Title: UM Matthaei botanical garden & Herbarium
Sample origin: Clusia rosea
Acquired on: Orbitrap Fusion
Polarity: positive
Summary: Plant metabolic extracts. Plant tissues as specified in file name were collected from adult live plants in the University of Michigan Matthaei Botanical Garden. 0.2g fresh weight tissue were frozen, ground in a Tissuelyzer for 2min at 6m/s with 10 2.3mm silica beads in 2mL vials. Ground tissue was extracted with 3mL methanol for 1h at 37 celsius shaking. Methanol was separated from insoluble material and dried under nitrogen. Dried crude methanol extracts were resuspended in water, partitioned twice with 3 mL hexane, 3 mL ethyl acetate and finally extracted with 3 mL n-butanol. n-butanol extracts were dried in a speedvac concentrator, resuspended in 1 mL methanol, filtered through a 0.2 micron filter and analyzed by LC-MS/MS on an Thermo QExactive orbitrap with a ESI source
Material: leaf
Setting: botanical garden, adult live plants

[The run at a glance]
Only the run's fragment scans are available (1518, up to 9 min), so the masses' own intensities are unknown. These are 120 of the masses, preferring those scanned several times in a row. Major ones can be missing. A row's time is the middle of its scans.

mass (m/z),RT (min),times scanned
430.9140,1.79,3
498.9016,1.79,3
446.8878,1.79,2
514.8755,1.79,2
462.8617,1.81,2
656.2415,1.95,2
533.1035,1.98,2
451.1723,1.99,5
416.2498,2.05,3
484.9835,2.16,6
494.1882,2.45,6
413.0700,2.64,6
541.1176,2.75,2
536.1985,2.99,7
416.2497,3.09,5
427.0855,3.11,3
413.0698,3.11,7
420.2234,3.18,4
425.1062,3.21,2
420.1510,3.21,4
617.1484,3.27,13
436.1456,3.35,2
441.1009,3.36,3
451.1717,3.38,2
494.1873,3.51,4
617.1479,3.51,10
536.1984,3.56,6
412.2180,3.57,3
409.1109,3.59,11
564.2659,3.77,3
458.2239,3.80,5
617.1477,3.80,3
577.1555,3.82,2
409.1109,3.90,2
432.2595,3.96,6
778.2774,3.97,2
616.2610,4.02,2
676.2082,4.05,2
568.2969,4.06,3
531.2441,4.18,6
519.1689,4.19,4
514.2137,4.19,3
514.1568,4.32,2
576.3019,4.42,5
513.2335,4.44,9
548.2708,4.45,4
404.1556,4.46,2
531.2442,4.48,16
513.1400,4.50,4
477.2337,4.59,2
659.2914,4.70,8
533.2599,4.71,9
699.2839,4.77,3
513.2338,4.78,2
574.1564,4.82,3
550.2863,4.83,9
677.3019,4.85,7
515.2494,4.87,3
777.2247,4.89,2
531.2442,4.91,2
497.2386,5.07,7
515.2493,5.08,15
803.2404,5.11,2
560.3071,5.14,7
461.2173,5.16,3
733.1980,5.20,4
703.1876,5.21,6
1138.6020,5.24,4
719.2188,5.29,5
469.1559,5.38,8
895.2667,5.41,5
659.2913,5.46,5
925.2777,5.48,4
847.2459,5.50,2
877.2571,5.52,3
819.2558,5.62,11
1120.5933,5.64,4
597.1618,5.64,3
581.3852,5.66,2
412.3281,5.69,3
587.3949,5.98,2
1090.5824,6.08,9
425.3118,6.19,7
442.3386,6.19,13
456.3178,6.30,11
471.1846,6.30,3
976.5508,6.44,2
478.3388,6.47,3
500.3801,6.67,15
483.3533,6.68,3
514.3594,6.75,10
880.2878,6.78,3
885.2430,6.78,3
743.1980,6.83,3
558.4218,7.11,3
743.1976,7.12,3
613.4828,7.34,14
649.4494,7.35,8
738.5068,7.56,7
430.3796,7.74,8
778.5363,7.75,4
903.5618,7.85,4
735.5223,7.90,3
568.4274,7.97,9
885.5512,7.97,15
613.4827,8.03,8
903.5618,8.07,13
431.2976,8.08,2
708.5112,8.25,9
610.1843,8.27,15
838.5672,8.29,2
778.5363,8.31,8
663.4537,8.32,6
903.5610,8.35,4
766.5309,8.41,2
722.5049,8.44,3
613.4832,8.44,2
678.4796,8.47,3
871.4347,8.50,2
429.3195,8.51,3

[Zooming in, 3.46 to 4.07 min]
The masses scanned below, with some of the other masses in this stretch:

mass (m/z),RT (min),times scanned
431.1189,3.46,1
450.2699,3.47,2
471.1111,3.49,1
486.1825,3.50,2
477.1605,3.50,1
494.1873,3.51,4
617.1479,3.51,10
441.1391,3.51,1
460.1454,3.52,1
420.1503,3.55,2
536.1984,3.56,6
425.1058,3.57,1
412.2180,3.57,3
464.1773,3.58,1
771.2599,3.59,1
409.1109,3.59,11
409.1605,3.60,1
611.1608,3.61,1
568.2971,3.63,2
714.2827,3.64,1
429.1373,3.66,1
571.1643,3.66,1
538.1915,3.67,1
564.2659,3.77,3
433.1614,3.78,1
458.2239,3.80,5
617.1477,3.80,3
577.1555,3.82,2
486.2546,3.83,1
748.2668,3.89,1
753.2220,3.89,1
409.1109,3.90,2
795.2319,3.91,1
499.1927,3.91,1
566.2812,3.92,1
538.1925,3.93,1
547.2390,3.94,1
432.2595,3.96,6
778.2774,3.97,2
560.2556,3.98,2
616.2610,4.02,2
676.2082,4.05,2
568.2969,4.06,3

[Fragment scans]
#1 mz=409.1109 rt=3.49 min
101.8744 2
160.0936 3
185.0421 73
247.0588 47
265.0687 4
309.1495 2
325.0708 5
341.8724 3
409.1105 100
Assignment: [M+Na]+ of C17H22O10; a weak lead is Sinapoylhexoside, COc1cc(C=CC(=O)OC2OC(CO)C(O)C(O)C2O)cc(OC)c1O or something close to it. Estimated probability 0.64.
Peak formulas, by exact mass: 185.0421 C6H10NaO5+; 247.0588 C11H12NaO5+; 265.0687 C11H14NaO6+; 409.1105 precursor
Structure candidates for C17H22O10 [M+Na]+, most likely first: 12% Sinapoylhexoside, COc1cc(C=CC(=O)OC2OC(CO)C(O)C(O)C2O)cc(OC)c1O; 7% Sinapic acid O-glucoside, COc1cc(C=CC(=O)O)cc(OC)c1OC1OC(CO)C(O)C(O)C1O; 81% none of these

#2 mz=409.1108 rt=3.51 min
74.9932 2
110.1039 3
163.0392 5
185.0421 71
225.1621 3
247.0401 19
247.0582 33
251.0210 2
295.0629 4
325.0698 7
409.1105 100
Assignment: Ion C17H22NaO10+, likely [M+Na]+ of C17H22O10; structure open. Estimated probability 0.99.
Peak formulas, by exact mass: 163.0392 C9H7O3+; 185.0421 C6H10NaO5+; 247.0582 C11H12NaO5+; 295.0629 C8H16NaO10+; 409.1105 precursor

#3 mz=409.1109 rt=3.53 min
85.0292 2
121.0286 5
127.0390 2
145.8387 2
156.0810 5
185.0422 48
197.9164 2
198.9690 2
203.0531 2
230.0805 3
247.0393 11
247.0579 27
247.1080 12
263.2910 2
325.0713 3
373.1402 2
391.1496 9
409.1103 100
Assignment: [M+Na]+ of C17H22O10; a weak lead is Sinapoylhexoside, COc1cc(C=CC(=O)OC2OC(CO)C(O)C(O)C2O)cc(OC)c1O or something close to it. This scan alone may not settle the call. Estimated probability 0.60.
Peak formulas, by exact mass: 121.0286 C7H5O2+; 185.0422 C6H10NaO5+; 203.0531 C6H12NaO6+; 247.0579 C11H12NaO5+; 409.1103 precursor
Structure candidates for C17H22O10 [M+Na]+, most likely first: 11% Sinapoylhexoside, COc1cc(C=CC(=O)OC2OC(CO)C(O)C(O)C2O)cc(OC)c1O; 6% Sinapic acid O-glucoside, COc1cc(C=CC(=O)O)cc(OC)c1OC1OC(CO)C(O)C(O)C1O; 83% none of these

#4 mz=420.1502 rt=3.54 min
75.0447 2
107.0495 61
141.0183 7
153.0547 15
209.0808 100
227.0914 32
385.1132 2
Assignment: Ion C17H26NO11+, likely [M+NH4]+ of C17H22O11; structure open. Estimated probability 0.98. Likely class: Organooxygen compounds.
Peak formulas, by exact mass: 107.0495 C7H7O+; 141.0183 C6H5O4+; 153.0547 C8H9O3+; 209.0808 C11H13O4+; 227.0914 C11H15O5+

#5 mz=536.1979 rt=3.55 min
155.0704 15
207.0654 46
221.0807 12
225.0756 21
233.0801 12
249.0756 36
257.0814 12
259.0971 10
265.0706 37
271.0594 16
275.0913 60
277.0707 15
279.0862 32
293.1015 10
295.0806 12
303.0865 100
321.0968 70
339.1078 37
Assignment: Ion C22H34NO14+, likely [M+NH4]+ of C22H30O14; structure open. Estimated probability 0.98.
Peak formulas, by exact mass: 155.0704 C8H11O3+; 207.0654 C11H11O4+; 221.0807 C12H13O4+; 225.0756 C11H13O5+; 233.0801 C13H13O4+; 249.0756 C13H13O5+; 257.0814 C15H13O4+; 259.0971 C15H15O4+; 265.0706 C13H13O6+; 271.0594 C15H11O5+; 275.0913 C15H15O5+; 277.0707 C14H13O6+; 279.0862 C14H15O6+; 293.1015 C15H17O6+; 295.0806 C14H15O7+; 339.1078 C16H19O8+

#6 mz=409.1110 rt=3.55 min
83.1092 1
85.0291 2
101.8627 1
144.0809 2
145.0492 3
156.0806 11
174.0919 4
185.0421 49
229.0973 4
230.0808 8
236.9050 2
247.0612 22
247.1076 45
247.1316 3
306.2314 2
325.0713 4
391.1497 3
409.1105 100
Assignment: The ion is C17H22NaO10+. This scan alone may not settle the call. Estimated probability 0.95.
Peak formulas, by exact mass: 85.0291 C4H5O2+; 145.0492 C6H9O4+; 185.0421 C6H10NaO5+; 247.0612 C13H11O5+; 247.1316 C13H20NaO3+; 409.1105 precursor
Structure candidates for C17H22O10 [M+Na]+, most likely first: 11% COOc1ccc(C=CC(=O)OC2OC(CO)C(O)C(O)C2O)cc1OC; 4% Sinapic acid O-glucoside, COc1cc(C=CC(=O)O)cc(OC)c1OC1OC(CO)C(O)C(O)C1O; 3% COC(=O)CCc1cc2c(cc1OC1OC(CO)C(O)C(O)C1O)OCO2; 82% none of these

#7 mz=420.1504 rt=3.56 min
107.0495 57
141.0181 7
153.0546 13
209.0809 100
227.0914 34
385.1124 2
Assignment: Ion C17H26NO11+, likely [M+NH4]+ of C17H22O11; structure open. Estimated probability 0.98.
Peak formulas, by exact mass: 107.0495 C7H7O+; 141.0181 C6H5O4+; 153.0546 C8H9O3+; 209.0809 C11H13O4+; 227.0914 C11H15O5+

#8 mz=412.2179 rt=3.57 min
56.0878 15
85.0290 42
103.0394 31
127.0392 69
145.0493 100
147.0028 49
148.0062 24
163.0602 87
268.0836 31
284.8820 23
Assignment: Ion C17H34NO10+, likely [M+NH4]+ of C17H30O10; structure open. Estimated probability 0.91.
Peak formulas, by exact mass: 85.0290 C4H5O2+; 103.0394 C4H7O3+; 145.0493 C6H9O4+; 163.0602 C6H11O5+
Structure candidates for C17H30O10 [M+NH4]+, most likely first: 11% CCCC(C)OC1OC(COC(=O)CC(C)(O)CC(=O)O)C(O)C(O)C1O; 3% CC(C)CCOC1OC(COC(=O)CC(C)(O)CC(=O)O)C(O)C(O)C1O (in silico); 86% none of these

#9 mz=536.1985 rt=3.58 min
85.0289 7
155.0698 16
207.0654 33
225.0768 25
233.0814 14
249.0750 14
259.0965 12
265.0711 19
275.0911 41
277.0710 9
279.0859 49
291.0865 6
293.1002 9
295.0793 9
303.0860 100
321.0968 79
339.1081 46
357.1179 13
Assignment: Ion C22H34NO14+, likely [M+NH4]+ of C22H30O14; structure open. Estimated probability 0.98.
Peak formulas, by exact mass: 85.0289 C4H5O2+; 155.0698 C8H11O3+; 207.0654 C11H11O4+; 225.0768 C11H13O5+; 233.0814 C13H13O4+; 249.0750 C13H13O5+; 259.0965 C15H15O4+; 265.0711 C13H13O6+; 275.0911 C15H15O5+; 277.0710 C14H13O6+; 279.0859 C14H15O6+; 291.0865 C15H15O6+; 339.1081 C16H19O8+; 357.1179 C16H21O9+

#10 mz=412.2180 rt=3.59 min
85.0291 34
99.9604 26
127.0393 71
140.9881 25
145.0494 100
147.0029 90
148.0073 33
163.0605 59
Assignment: Ion formula probably C17H34NO10+. Estimated probability 0.74.
Peak formulas, by exact mass: 85.0291 C4H5O2+; 145.0494 C6H9O4+; 163.0605 C6H11O5+

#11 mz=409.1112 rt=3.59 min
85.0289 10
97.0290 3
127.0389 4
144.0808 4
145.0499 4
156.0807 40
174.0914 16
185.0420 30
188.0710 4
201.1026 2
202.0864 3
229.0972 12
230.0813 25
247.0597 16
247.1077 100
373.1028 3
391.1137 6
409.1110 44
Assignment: The ion is C17H22NaO10+. This scan alone may not settle the call.

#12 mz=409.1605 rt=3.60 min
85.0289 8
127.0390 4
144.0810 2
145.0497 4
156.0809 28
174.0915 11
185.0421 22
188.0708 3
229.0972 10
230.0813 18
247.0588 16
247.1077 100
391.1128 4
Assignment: Ion C19H25N2O8+, likely [M+H]+ of C19H24N2O8; structure open. Estimated probability 0.93.
Peak formulas, by exact mass: 85.0289 C4H5O2+; 156.0809 C11H10N+; 174.0915 C11H12NO+; 229.0972 C13H13N2O2+; 230.0813 C13H12NO3+; 247.1077 C13H15N2O3+

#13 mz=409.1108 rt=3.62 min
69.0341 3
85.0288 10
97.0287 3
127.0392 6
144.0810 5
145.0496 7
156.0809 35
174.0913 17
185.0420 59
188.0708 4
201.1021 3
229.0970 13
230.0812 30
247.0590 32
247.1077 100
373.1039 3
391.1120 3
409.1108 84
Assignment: The ion is C17H22NaO10+. This scan alone may not settle the call.

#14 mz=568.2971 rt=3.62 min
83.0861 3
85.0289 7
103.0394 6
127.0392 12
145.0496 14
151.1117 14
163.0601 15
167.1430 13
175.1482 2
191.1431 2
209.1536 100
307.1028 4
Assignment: Ion C25H46NO13+, likely [M+NH4]+ of C25H42O13; structure open. This scan alone may not settle the call. Estimated probability 0.81.
Peak formulas, by exact mass: 85.0289 C4H5O2+; 103.0394 C4H7O3+; 145.0496 C6H9O4+; 151.1117 C10H15O+; 163.0601 C6H11O5+; 167.1430 C11H19O+; 209.1536 C13H21O2+; 307.1028 C12H19O9+

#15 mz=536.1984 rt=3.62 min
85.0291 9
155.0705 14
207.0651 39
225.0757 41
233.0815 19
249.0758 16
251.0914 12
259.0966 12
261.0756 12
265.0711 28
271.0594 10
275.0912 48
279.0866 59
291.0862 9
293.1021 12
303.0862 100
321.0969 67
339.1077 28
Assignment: Ion C22H34NO14+, likely [M+NH4]+ of C22H30O14; structure open. Estimated probability 0.98.
Peak formulas, by exact mass: 85.0291 C4H5O2+; 155.0705 C8H11O3+; 207.0651 C11H11O4+; 225.0757 C11H13O5+; 233.0815 C13H13O4+; 249.0758 C13H13O5+; 251.0914 C13H15O5+; 259.0966 C15H15O4+; 261.0756 C14H13O5+; 265.0711 C13H13O6+; 271.0594 C15H11O5+; 275.0912 C15H15O5+; 279.0866 C14H15O6+; 291.0862 C15H15O6+; 293.1021 C15H17O6+; 339.1077 C16H19O8+

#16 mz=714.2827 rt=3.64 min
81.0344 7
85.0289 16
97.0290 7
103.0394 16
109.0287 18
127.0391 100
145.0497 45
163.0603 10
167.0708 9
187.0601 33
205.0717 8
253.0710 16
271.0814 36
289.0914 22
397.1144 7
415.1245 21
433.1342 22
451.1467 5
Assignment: Fragments with one fitting formula: 167.0708 C9H11O3+, 163.0603 C6H11O5+, 145.0497 C6H9O4+, 109.0287 C6H5O2+, 103.0394 C4H7O3+, 97.0290 C5H5O2+, 85.0289 C4H5O2+.

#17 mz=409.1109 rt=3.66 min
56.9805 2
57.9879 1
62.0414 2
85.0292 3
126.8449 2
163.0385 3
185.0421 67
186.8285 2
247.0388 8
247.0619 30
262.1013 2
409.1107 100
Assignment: The ion is C17H22NaO10+. This scan alone may not settle the call. Estimated probability 0.92.
Peak formulas, by exact mass: 85.0292 C4H5O2+; 163.0385 C9H7O3+; 185.0421 C6H10NaO5+; 409.1107 precursor
Structure candidates for C17H22O10 [M+Na]+, most likely first: 9% Sinapic acid O-glucoside, COc1cc(C=CC(=O)O)cc(OC)c1OC1OC(CO)C(O)C(O)C1O; 4% COC(=O)CCc1cc2c(cc1OC1OC(CO)C(O)C(O)C1O)OCO2; 3% Sinapoylhexoside, COc1cc(C=CC(=O)OC2OC(CO)C(O)C(O)C2O)cc(OC)c1O; 84% none of these

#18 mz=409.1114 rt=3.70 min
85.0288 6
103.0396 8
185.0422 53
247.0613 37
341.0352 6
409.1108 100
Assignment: Ion C17H22NaO10+, likely [M+Na]+ of C17H22O10; structure open. Estimated probability 0.71.
Peak formulas, by exact mass: 85.0288 C4H5O2+; 103.0396 C4H7O3+; 185.0422 C6H10NaO5+; 247.0613 C13H11O5+; 409.1108 precursor
Structure candidates for C17H22O10 [M+Na]+, most likely first: 14% COOc1ccc(C=CC(=O)OC2OC(CO)C(O)C(O)C2O)cc1OC; 5% Sinapic acid O-glucoside, COc1cc(C=CC(=O)O)cc(OC)c1OC1OC(CO)C(O)C(O)C1O; 4% COC(=O)CCc1cc2c(cc1OC1OC(CO)C(O)C(O)C1O)OCO2; 77% none of these

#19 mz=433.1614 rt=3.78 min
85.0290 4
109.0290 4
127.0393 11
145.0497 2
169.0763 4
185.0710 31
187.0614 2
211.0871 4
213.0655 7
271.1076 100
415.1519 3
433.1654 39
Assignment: Mass differences fit C6H10O5 to 271.1076. Tentative formulas, best first: C21H25N2O8+, score 0.71. The first would be C21H24N2O8 as [M+H]+. Under C21H25N2O8+: peaks explained: 271.1076 C15H15N2O3+, 213.0655 C12H9N2O2+, 211.0871 C13H11N2O+, 185.0710 C11H9N2O+.

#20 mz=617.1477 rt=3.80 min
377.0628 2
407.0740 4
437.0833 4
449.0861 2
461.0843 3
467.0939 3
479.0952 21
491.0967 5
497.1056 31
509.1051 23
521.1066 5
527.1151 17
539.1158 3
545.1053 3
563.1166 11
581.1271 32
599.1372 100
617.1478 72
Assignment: Likely Vicenin 2, O=c1cc(-c2ccc(O)cc2)oc2c(C3OC(CO)C(O)C(O)C3O)c(O)c(C3OC(CO)C(O)C(O)C3O)c(O)c12 (C27H30O15, [M+Na]+). Estimated probability 0.83. Likely class: Flavonoids.
Peak formulas, by exact mass: 437.0833 C21H18NaO9+; 479.0952 C23H20NaO10+; 497.1056 C23H22NaO11+; 509.1051 C24H22NaO11+; 527.1151 C24H24NaO12+ loss of C3H6O3; 599.1372 C27H28NaO14+ loss of H2O; 617.1478 precursor
Structure candidates for C27H30O15 [M+Na]+, most likely first: 83% Vicenin 2, O=c1cc(-c2ccc(O)cc2)oc2c(C3OC(CO)C(O)C(O)C3O)c(O)c(C3OC(CO)C(O)C(O)C3O)c(O)c12; 4% O=c1c(-c2ccc(O)cc2)coc2c(C3OC(CO)C(O)C(O)C3O)c(O)c(C3OC(CO)C(O)C(O)C3O)c(O)c12; 13% none of these

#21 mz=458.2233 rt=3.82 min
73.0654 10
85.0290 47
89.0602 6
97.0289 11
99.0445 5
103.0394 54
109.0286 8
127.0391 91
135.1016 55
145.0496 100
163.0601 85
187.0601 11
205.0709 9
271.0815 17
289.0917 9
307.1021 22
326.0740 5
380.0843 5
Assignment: Ion C18H36NO12+, likely [M+NH4]+ of C18H32O12; structure open. Estimated probability 0.99.
Peak formulas, by exact mass: 73.0654 C4H9O+; 85.0290 C4H5O2+; 89.0602 C4H9O2+; 97.0289 C5H5O2+; 99.0445 C5H7O2+; 103.0394 C4H7O3+; 109.0286 C6H5O2+; 135.1016 C6H15O3+; 145.0496 C6H9O4+; 163.0601 C6H11O5+; 187.0601 C8H11O5+; 205.0709 C8H13O6+

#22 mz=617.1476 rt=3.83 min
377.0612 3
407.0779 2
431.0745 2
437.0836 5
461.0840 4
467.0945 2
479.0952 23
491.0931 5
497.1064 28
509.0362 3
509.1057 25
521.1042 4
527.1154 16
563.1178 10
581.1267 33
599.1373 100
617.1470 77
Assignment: Likely Vicenin 2, O=c1cc(-c2ccc(O)cc2)oc2c(C3OC(CO)C(O)C(O)C3O)c(O)c(C3OC(CO)C(O)C(O)C3O)c(O)c12 (C27H30O15, [M+Na]+). Estimated probability 0.83.
Peak formulas, by exact mass: 437.0836 C21H18NaO9+; 479.0952 C23H20NaO10+; 509.1057 C24H22NaO11+; 527.1154 C24H24NaO12+ loss of C3H6O3; 599.1373 C27H28NaO14+ loss of H2O; 617.1470 precursor
Structure candidates for C27H30O15 [M+Na]+, most likely first: 83% Vicenin 2, O=c1cc(-c2ccc(O)cc2)oc2c(C3OC(CO)C(O)C(O)C3O)c(O)c(C3OC(CO)C(O)C(O)C3O)c(O)c12; 4% O=c1c(-c2ccc(O)cc2)coc2c(C3OC(CO)C(O)C(O)C3O)c(O)c(C3OC(CO)C(O)C(O)C3O)c(O)c12; 13% none of these

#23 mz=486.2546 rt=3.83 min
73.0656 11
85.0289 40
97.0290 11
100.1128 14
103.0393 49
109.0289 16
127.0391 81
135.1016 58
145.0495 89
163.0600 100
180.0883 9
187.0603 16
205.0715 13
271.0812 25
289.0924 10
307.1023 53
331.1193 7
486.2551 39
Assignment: Ion C20H40NO12+, likely [M+NH4]+ of C20H36O12; structure open. Estimated probability 0.95.
Peak formulas, by exact mass: 73.0656 C4H9O+; 85.0289 C4H5O2+; 97.0290 C5H5O2+; 103.0393 C4H7O3+; 109.0289 C6H5O2+; 135.1016 C6H15O3+; 145.0495 C6H9O4+; 163.0600 C6H11O5+; 187.0603 C8H11O5+; 205.0715 C8H13O6+; 486.2551 precursor

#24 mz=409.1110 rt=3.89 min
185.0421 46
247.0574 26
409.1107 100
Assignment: [M+Na]+ of C17H22O10; a weak lead is Sinapic acid O-glucoside, COc1cc(C=CC(=O)O)cc(OC)c1OC1OC(CO)C(O)C(O)C1O or something close to it. Estimated probability 0.50.
Peak formulas, by exact mass: 185.0421 C6H10NaO5+; 247.0574 C11H12NaO5+; 409.1107 precursor

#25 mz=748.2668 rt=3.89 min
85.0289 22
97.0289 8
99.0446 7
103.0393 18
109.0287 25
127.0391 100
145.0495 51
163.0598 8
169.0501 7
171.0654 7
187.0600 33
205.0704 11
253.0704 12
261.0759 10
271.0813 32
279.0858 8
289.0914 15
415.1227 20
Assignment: Ion C32H46NO19+, likely [M+NH4]+ of C32H42O19; structure open. Estimated probability 0.81.
Peak formulas, by exact mass: 85.0289 C4H5O2+; 97.0289 C5H5O2+; 99.0446 C5H7O2+; 103.0393 C4H7O3+; 109.0287 C6H5O2+; 145.0495 C6H9O4+; 163.0598 C6H11O5+; 169.0501 C8H9O4+; 171.0654 C8H11O4+; 187.0600 C8H11O5+; 205.0704 C8H13O6+; 253.0704 C12H13O6+; 261.0759 C14H13O5+; 271.0813 C12H15O7+; 279.0858 C14H15O6+; 289.0914 C12H17O8+; 415.1227 C18H23O11+

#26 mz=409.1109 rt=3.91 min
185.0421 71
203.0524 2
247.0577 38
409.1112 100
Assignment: [M+Na]+ of C17H22O10; a weak lead is Sinapoylhexoside, COc1cc(C=CC(=O)OC2OC(CO)C(O)C(O)C2O)cc(OC)c1O or something close to it. Estimated probability 0.64.
Peak formulas, by exact mass: 185.0421 C6H10NaO5+; 247.0577 C11H12NaO5+; 409.1112 precursor
Structure candidates for C17H22O10 [M+Na]+, most likely first: 13% Sinapoylhexoside, COc1cc(C=CC(=O)OC2OC(CO)C(O)C(O)C2O)cc(OC)c1O; 7% Sinapic acid O-glucoside, COc1cc(C=CC(=O)O)cc(OC)c1OC1OC(CO)C(O)C(O)C1O; 80% none of these

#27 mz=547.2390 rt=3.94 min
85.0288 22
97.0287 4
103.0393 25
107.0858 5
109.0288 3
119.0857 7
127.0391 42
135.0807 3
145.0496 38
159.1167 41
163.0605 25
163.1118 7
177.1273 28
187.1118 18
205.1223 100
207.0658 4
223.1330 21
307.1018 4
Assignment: The ion is C25H39O13+. Estimated probability 0.99.
Peak formulas, by exact mass: 85.0288 C4H5O2+; 103.0393 C4H7O3+; 107.0858 C8H11+; 119.0857 C9H11+; 145.0496 C6H9O4+; 159.1167 C12H15+; 163.0605 C6H11O5+; 163.1118 C11H15O+; 177.1273 C12H17O+; 187.1118 C13H15O+; 205.1223 C13H17O2+; 223.1330 C13H19O3+

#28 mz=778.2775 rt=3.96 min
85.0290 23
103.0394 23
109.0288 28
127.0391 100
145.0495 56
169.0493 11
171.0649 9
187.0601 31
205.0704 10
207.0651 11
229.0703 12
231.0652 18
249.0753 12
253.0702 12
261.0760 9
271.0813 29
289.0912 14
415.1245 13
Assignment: Ion C33H48NO20+, likely [M+NH4]+ of C33H44O20; structure open. Estimated probability 0.86.
Peak formulas, by exact mass: 85.0290 C4H5O2+; 103.0394 C4H7O3+; 109.0288 C6H5O2+; 145.0495 C6H9O4+; 169.0493 C8H9O4+; 171.0649 C8H11O4+; 187.0601 C8H11O5+; 205.0704 C8H13O6+; 207.0651 C11H11O4+; 229.0703 C10H13O6+; 231.0652 C13H11O4+; 249.0753 C13H13O5+; 253.0702 C12H13O6+; 261.0760 C14H13O5+; 271.0813 C12H15O7+; 289.0912 C12H17O8+; 415.1245 C18H23O11+

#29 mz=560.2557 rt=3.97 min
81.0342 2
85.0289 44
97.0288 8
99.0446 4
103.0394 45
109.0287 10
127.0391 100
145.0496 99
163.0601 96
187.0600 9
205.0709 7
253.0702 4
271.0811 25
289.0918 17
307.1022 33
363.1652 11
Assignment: Ion C22H42NO15+, likely [M+NH4]+ of C22H38O15; structure open. Estimated probability 0.99.
Peak formulas, by exact mass: 85.0289 C4H5O2+; 97.0288 C5H5O2+; 103.0394 C4H7O3+; 109.0287 C6H5O2+; 145.0496 C6H9O4+; 163.0601 C6H11O5+; 187.0600 C8H11O5+; 205.0709 C8H13O6+; 253.0702 C12H13O6+; 271.0811 C12H15O7+; 289.0918 C12H17O8+; 307.1022 C12H19O9+; 363.1652 C16H27O9+

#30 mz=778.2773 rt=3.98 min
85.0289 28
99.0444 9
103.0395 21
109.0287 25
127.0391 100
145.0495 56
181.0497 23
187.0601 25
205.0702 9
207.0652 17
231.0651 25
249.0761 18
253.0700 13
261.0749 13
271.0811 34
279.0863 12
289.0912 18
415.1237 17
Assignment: Ion C33H48NO20+, likely [M+NH4]+ of C33H44O20; structure open. Estimated probability 0.87.
Peak formulas, by exact mass: 85.0289 C4H5O2+; 99.0444 C5H7O2+; 103.0395 C4H7O3+; 109.0287 C6H5O2+; 145.0495 C6H9O4+; 181.0497 C9H9O4+; 187.0601 C8H11O5+; 205.0702 C8H13O6+; 207.0652 C11H11O4+; 231.0651 C13H11O4+; 249.0761 C13H13O5+; 253.0700 C12H13O6+; 261.0749 C14H13O5+; 271.0811 C12H15O7+; 279.0863 C14H15O6+; 289.0912 C12H17O8+; 415.1237 C18H23O11+

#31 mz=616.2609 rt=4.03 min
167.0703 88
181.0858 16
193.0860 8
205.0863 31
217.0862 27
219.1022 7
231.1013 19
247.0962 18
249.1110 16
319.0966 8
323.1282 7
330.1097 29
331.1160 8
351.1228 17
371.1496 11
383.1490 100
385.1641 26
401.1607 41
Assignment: Ion C28H42NO14+, likely [M+NH4]+ of C28H38O14; structure open. Estimated probability 0.98.
Peak formulas, by exact mass: 167.0703 C9H11O3+; 181.0858 C10H13O3+; 193.0860 C11H13O3+; 205.0863 C12H13O3+; 217.0862 C13H13O3+; 219.1022 C13H15O3+; 231.1013 C14H15O3+; 247.0962 C14H15O4+; 319.0966 C20H15O4+; 323.1282 C20H19O4+; 330.1097 C18H18O6+•

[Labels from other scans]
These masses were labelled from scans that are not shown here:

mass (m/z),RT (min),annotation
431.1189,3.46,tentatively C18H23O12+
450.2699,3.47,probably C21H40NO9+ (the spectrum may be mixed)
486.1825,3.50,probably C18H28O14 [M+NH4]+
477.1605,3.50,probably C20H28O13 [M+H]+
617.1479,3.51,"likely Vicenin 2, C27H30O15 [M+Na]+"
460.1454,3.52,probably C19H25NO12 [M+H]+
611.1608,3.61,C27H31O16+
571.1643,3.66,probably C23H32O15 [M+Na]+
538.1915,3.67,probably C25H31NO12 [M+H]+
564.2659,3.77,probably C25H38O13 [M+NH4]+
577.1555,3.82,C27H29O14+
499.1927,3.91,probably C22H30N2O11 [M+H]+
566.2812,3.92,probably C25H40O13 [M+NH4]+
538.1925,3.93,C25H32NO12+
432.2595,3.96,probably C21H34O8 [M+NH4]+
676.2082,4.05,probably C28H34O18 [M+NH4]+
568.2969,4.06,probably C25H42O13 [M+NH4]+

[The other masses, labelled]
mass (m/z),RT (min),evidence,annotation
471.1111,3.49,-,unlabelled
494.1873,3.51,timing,probably [M+NH4]+ of the molecule that gives 477.1605 (C20H28O13)
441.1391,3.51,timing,probably [M+H-2H2O]+ of the molecule that gives 477.1605 (C20H28O13)
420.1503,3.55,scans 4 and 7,probably C17H22O11 [M+NH4]+
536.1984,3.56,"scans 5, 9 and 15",probably C22H30O14 [M+NH4]+
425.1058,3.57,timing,probably [M+Na]+ of the molecule that gives 420.1503 (C17H22O11)
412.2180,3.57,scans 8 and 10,probably C17H30O10 [M+NH4]+
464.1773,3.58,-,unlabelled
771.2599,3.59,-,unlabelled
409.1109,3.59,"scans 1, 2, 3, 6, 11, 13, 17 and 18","tentatively Sinapoylhexoside or an isomer, C17H22O10 [M+Na]+"
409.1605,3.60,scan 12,probably C19H24N2O8 [M+H]+
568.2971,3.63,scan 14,probably C25H42O13 [M+NH4]+
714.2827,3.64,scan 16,unlabelled
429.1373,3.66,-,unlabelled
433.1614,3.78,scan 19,unlabelled
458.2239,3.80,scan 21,probably C18H32O12 [M+NH4]+
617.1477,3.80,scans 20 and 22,"likely Vicenin 2, C27H30O15 [M+Na]+"
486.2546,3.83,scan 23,probably C20H36O12 [M+NH4]+
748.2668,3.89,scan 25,probably C32H42O19 [M+NH4]+
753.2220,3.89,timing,probably [M+Na]+ of the molecule that gives 748.2668 (C32H42O19)
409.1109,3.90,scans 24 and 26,"tentatively Sinapic acid O-glucoside or an isomer, C17H22O10 [M+Na]+"
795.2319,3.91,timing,probably [2M+Na]+ of the molecule that gives 409.1109 (tentatively Sinapic acid O-glucoside or an isomer)
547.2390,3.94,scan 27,C25H39O13+
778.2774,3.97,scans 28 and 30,probably C33H44O20 [M+NH4]+
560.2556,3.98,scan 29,probably C22H38O15 [M+NH4]+
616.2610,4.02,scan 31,probably C28H38O14 [M+NH4]+

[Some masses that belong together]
- At 3.50 min, 3 masses probably come from one molecule, C20H28O13: 477.1605 [M+H]+, 494.1873 [M+NH4]+ and 441.1391 [M+H-2H2O]+.
- At 3.55 min, 2 masses probably come from one molecule, C17H22O11: 420.1503 [M+NH4]+ and 425.1058 [M+Na]+.
- At 3.89 min, 2 masses probably come from one molecule, C32H42O19: 748.2668 [M+NH4]+ and 753.2220 [M+Na]+.
- At 3.90 min, 2 masses probably come from one molecule, tentatively Sinapic acid O-glucoside or an isomer (C17H22O10): 409.1109 [M+Na]+ and 795.2319 [2M+Na]+.